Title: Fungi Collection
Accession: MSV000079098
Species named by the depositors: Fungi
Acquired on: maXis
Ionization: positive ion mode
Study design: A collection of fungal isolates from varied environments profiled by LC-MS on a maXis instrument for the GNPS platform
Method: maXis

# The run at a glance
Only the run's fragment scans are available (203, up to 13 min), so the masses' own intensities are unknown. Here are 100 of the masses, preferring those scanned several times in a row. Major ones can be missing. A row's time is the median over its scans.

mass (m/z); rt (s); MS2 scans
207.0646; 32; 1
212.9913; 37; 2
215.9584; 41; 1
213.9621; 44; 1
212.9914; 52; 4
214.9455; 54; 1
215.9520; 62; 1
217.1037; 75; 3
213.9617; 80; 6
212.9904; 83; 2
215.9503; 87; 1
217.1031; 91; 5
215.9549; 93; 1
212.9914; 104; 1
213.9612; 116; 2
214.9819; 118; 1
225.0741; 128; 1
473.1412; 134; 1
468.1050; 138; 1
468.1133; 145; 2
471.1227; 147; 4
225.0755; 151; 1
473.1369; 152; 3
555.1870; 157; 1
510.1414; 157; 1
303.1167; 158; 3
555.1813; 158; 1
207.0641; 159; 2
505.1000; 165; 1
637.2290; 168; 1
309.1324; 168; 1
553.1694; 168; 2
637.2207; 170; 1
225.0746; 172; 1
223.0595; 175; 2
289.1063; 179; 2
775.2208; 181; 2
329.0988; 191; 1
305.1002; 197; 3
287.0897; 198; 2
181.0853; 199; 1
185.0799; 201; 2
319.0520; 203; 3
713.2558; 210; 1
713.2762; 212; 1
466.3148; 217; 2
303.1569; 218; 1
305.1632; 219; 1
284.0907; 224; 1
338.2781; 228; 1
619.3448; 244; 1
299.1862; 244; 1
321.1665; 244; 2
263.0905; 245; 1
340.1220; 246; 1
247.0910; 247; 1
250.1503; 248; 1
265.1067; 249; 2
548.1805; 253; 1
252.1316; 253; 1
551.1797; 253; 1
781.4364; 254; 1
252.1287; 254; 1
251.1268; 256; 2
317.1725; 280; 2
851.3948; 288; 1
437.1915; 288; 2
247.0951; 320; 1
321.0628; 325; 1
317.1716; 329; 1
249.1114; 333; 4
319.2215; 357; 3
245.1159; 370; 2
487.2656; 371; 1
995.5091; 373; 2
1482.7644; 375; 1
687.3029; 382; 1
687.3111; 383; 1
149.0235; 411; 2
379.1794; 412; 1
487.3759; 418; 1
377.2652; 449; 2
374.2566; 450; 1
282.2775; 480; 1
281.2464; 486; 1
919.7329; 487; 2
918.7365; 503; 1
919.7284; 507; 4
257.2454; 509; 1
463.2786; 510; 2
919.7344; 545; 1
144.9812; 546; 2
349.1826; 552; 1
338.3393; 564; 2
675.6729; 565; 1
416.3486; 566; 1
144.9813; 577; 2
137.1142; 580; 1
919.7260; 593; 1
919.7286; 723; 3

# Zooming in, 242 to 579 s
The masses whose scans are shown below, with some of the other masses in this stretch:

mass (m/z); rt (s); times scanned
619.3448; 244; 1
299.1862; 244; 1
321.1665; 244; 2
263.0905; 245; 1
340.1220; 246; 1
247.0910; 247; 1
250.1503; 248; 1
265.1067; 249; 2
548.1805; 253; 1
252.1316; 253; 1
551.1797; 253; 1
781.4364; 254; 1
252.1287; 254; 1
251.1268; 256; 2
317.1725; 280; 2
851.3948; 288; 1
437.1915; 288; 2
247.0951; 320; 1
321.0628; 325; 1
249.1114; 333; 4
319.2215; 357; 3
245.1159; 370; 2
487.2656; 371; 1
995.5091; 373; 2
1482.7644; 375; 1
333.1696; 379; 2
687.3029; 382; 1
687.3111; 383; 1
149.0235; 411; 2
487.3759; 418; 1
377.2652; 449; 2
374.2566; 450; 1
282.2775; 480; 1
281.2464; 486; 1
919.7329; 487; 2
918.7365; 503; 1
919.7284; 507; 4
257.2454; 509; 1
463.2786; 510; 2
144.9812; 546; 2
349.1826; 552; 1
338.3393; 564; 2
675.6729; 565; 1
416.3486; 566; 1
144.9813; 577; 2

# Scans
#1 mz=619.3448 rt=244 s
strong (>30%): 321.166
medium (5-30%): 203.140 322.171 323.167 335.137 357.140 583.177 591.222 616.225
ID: Best ion formula, uncertain: C32H52NaO10+.
Peak assignments: 203.140 C12H20NaO+

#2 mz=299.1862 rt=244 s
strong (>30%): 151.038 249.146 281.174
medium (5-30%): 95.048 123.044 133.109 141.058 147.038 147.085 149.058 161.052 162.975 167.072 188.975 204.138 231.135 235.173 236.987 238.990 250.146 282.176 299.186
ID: Tentatively Artemether, COC1OC2OC3(C)CCC4C(C)CCC(C1C)C24OO3 (C16H26O5, [M+H]+).
Possible structures for C16H26O5 [M+H]+ (probability): Artemether, COC1OC2OC3(C)CCC4C(C)CCC(C1C)C24OO3: 0.58 | other: 0.42
Peak assignments: 299.186 precursor | 281.174 C16H25O4+ (loss of H2O) | 249.146 C15H21O3+ | 167.072 C9H11O3+ | 151.038 C8H7O3+ | 149.058 C9H9O2+ | 123.044 C7H7O2+ | 95.048 C6H7O+

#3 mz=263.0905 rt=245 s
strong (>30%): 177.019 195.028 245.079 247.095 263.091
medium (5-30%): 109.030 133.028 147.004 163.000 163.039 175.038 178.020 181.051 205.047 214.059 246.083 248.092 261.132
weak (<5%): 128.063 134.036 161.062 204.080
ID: Best ion formula, uncertain: C14H15O5+.
Peak assignments: 263.091 precursor | 245.079 C14H13O4+ (loss of H2O) | 205.047 C11H9O4+ (loss of C3H6O) | 195.028 C9H7O5+ (loss of C5H8) | 181.051 C9H9O4+ (loss of C5H6O) | 177.019 C9H5O4+ (loss of C5H10O) | 175.038 C10H7O3+ (loss of C4H8O2) | 163.039 C9H7O3+ | 133.028 C8H5O2+

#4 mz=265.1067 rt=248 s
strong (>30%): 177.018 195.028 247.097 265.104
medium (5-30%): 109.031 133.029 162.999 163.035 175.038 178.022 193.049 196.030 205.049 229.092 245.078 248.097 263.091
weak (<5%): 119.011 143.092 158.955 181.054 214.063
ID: Ion formula C14H17O5+; adduct and structure open.
Peak assignments: 265.104 precursor | 247.097 C14H15O4+ (loss of H2O) | 205.049 C11H9O4+ (loss of C3H8O) | 195.028 C9H7O5+ (loss of C5H10) | 193.049 C10H9O4+ (loss of C4H8O) | 177.018 C9H5O4+ (loss of C5H12O) | 175.038 C10H7O3+ (loss of C4H10O2) | 133.029 C8H5O2+

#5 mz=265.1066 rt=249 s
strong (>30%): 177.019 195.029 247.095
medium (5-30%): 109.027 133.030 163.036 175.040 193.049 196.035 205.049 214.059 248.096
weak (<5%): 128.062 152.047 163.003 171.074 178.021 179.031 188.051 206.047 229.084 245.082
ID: Ion formula C14H17O5+; adduct and structure open.
Peak assignments: 247.095 C14H15O4+ (loss of H2O) | 205.049 C11H9O4+ (loss of C3H8O) | 195.029 C9H7O5+ (loss of C5H10) | 193.049 C10H9O4+ (loss of C4H8O) | 177.019 C9H5O4+ (loss of C5H12O) | 175.040 C10H7O3+ (loss of C4H10O2) | 109.027 C6H5O2+

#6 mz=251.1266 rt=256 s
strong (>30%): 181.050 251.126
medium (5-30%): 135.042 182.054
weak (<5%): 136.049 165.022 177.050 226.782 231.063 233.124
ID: Candidate ion formulas, none certain: C14H19O4+ 0.62. If right, neutral C14H18O4, [M+H]+. Assuming C14H19O4+: peaks explained: 181.050 C9H9O4+, 135.042 C8H7O2+. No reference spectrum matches.

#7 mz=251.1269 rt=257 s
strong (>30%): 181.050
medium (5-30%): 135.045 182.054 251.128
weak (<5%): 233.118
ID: Candidate ion formulas, none certain: C14H19O4+ 0.90. If right, neutral C14H18O4, [M+H]+. Assuming C14H19O4+: assigned ions: 181.050 C9H9O4+, 135.045 C8H7O2+. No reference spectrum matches.

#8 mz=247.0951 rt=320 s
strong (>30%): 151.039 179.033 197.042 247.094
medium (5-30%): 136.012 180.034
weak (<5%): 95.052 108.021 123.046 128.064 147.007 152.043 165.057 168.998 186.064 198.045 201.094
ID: Ion C14H15O4+, likely [M+H]+ of C14H14O4; structure open.
Peak assignments: 247.094 precursor | 179.033 C9H7O4+ (loss of C5H8) | 151.039 C8H7O3+ (loss of C6H8O)

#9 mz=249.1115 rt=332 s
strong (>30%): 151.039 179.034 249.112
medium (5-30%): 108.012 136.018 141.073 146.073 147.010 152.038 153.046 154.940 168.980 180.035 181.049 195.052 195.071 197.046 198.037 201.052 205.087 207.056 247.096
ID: Best ion formula, uncertain: C14H17O4+.
Peak assignments: 249.112 precursor | 205.087 C12H13O3+ (loss of C2H4O) | 181.049 C9H9O4+ (loss of C5H8) | 179.034 C9H7O4+ (loss of C5H10) | 151.039 C8H7O3+ (loss of C6H10O)

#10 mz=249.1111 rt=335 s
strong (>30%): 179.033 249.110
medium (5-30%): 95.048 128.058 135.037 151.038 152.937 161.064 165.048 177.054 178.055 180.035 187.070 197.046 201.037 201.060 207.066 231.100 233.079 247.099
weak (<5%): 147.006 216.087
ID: Best ion formula, uncertain: C14H17O4+.
Peak assignments: 249.110 precursor | 233.079 C13H13O4+ (loss of CH4) | 231.100 C14H15O3+ (loss of H2O) | 207.066 C11H11O4+ (loss of C3H6) | 179.033 C9H7O4+ (loss of C5H10) | 177.054 C10H9O3+ (loss of C4H8O) | 151.038 C8H7O3+ (loss of C6H10O) | 95.048 C6H7O+

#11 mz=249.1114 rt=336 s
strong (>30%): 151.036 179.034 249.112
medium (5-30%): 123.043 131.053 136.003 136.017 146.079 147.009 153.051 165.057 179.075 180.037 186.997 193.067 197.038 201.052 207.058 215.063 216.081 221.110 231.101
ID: Best ion formula, uncertain: C14H17O4+.

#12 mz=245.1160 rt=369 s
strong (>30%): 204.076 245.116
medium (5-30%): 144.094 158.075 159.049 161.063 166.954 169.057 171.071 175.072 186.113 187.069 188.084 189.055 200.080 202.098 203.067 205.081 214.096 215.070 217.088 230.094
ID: Best ion formula, uncertain: C15H17O3+.

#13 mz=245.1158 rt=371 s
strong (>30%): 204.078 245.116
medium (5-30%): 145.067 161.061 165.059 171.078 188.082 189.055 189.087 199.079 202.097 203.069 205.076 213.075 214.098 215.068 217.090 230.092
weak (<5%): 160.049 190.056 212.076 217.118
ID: Best ion formula, uncertain: C15H17O3+.
Peak assignments: 245.116 precursor | 215.068 C13H11O3+ (loss of C2H6) | 203.069 C12H11O3+ (loss of C3H6) | 189.055 C11H9O3+ (loss of C4H8)

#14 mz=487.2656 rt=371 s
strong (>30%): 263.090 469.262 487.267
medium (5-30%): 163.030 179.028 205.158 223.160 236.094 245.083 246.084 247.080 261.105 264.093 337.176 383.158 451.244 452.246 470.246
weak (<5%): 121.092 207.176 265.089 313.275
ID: Best ion formula, uncertain: C28H39O7+.
Peak assignments: 487.267 precursor | 469.262 C28H37O6+ (loss of H2O) | 451.244 C28H35O5+ (loss of 2 H2O) | 337.176 C22H25O3+ | 263.090 C14H15O5+ | 247.080 C10H15O7+ | 245.083 C14H13O4+ | 207.176 C14H23O+ | 205.158 C14H21O+

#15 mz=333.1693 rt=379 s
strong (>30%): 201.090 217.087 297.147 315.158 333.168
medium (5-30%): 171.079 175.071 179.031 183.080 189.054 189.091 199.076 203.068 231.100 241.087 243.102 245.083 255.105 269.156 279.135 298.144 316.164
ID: Ion C19H25O5+, likely [M+H]+ of C19H24O5; structure open.
Possible structures for C19H24O5 [M+H]+ (probability): COc1cc(O)c2c(c1)C=CCCCC(=O)CCCC(C)OC2=O: 0.42 | COc1cc(O)cc2c1C(=O)OC(C)CCCC(=O)CCCC=C2: 0.06 | COc1cc2c(c(OC)c1)C(=O)OC(C)CCC(=O)CCCC=C2: 0.06 | other: 0.46
Peak assignments: 333.168 precursor | 315.158 C19H23O4+ (loss of H2O) | 297.147 C19H21O3+ (loss of 2 H2O) | 279.135 C19H19O2+ (loss of 3 H2O) | 269.156 C18H21O2+ (loss of CH2O2 + H2O) | 243.102 C15H15O3+ (loss of C4H10O2) | 231.100 C14H15O3+ | 217.087 C13H13O3+ | 203.068 C12H11O3+ | 201.090 C13H13O2+ | 199.076 C13H11O2+ | 189.091 C12H13O2+ | 189.054 C11H9O3+ | 183.080 C13H11O+ | 171.079 C12H11O+

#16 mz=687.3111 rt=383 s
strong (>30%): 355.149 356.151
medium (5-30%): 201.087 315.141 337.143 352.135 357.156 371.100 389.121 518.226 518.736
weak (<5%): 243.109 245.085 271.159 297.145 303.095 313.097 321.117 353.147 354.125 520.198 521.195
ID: Comes out with scan 15, and together they fit one molecule, C19H24O5, as [M+H]+ there and [2M+Na]+ here. That would make the ion C38H48NaO10+.
Peak assignments: 297.145 C17H22NaO3+ | 201.087 C11H14NaO2+

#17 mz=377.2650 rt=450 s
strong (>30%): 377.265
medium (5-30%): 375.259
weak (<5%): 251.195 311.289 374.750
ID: Ion formula C21H38NaO4+; adduct and structure open. This ion alone may not settle the call.

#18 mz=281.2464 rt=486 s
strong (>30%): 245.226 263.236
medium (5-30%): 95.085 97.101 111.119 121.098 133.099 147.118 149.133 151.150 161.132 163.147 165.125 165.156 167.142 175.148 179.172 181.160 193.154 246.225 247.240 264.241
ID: Ion formula C18H33O2+; adduct and structure open.
Peak assignments: 263.236 C18H31O+ (loss of H2O) | 245.226 C18H29+ (loss of 2 H2O) | 181.160 C12H21O+ | 167.142 C11H19O+ | 165.125 C11H17O+ | 163.147 C12H19+ | 151.150 C11H19+ | 149.133 C11H17+ | 147.118 C11H15+ | 133.099 C10H13+ | 97.101 C7H13+ | 95.085 C7H11+

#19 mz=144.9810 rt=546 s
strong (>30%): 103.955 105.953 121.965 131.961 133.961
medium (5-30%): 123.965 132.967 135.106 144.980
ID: Likely inorganic or metal-containing ion.

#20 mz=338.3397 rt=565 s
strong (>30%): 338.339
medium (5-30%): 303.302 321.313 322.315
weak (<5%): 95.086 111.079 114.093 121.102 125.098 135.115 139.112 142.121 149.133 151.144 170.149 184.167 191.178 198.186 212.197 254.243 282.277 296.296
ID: Ion C22H44NO+, likely [M+H]+ of C22H43NO; structure open. Class: Fatty Acyls.
Peak assignments: 338.339 precursor | 321.313 C22H41O+ (loss of NH3) | 303.302 C22H39+ (loss of H2O + NH3) | 296.296 C19H38NO+ (loss of C3H6) | 282.277 C18H36NO+ (loss of C4H8) | 198.186 C12H24NO+ | 184.167 C11H22NO+ | 149.133 C11H17+ | 142.121 C8H16NO+ | 139.112 C9H15O+ | 135.115 C10H15+ | 121.102 C9H13+ | 111.079 C7H11O+ | 95.086 C7H11+

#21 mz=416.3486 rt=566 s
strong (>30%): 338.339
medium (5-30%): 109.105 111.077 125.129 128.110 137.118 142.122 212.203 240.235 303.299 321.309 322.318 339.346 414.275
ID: Candidate ion formulas, none certain: C27H46NO2+ 0.15. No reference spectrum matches.

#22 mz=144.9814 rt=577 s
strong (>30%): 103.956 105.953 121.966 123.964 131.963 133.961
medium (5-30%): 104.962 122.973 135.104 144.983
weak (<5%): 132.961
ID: Likely inorganic or metal-containing ion.

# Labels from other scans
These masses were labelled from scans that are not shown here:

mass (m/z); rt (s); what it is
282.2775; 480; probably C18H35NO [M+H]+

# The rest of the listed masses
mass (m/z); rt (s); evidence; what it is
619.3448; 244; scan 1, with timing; probably [2M+Na]+ of the molecule that gives 299.1862 (tentatively Artemether)
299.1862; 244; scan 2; tentatively Artemether, C16H26O5 [M+H]+
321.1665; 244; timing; probably [M+Na]+ of the molecule that gives 299.1862 (tentatively Artemether)
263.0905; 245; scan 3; tentatively C14H15O5+
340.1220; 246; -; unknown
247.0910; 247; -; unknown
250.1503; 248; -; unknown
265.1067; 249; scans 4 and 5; C14H17O5+
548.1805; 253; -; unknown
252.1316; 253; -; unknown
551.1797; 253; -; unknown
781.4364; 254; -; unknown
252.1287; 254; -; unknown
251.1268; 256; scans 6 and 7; unknown
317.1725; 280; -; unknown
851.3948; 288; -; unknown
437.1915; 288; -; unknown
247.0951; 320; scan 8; probably C14H14O4 [M+H]+
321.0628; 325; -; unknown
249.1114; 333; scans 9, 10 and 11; tentatively C14H17O4+
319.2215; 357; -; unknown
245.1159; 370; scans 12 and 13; tentatively C15H17O3+
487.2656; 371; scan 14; tentatively C28H39O7+
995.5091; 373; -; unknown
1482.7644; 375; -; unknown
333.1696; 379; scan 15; probably C19H24O5 [M+H]+
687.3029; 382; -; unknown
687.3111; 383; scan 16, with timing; probably [2M+Na]+ of the molecule that gives 333.1696 (C19H24O5)
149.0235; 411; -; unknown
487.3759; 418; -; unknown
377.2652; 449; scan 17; probably C21H38NaO4+
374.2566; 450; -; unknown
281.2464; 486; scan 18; C18H33O2+
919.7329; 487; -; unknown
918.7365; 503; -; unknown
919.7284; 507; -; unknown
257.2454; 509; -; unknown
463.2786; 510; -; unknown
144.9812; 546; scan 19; probably an inorganic or metal-containing ion
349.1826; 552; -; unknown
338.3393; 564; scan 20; probably C22H43NO [M+H]+
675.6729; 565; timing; probably [2M+H]+ of the molecule that gives 338.3393 (C22H43NO)
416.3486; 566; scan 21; unknown
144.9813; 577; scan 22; probably an inorganic or metal-containing ion

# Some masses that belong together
- At 244 s, 3 masses probably come from one molecule, tentatively Artemether (C16H26O5): 299.1862 [M+H]+, 321.1665 [M+Na]+ and 619.3448 [2M+Na]+.
- At 379 s, 2 masses probably come from one molecule, C19H24O5: 333.1696 [M+H]+ and 687.3111 [2M+Na]+.
- At 564 s, 2 masses probably come from one molecule, C22H43NO: 338.3393 [M+H]+ and 675.6729 [2M+H]+.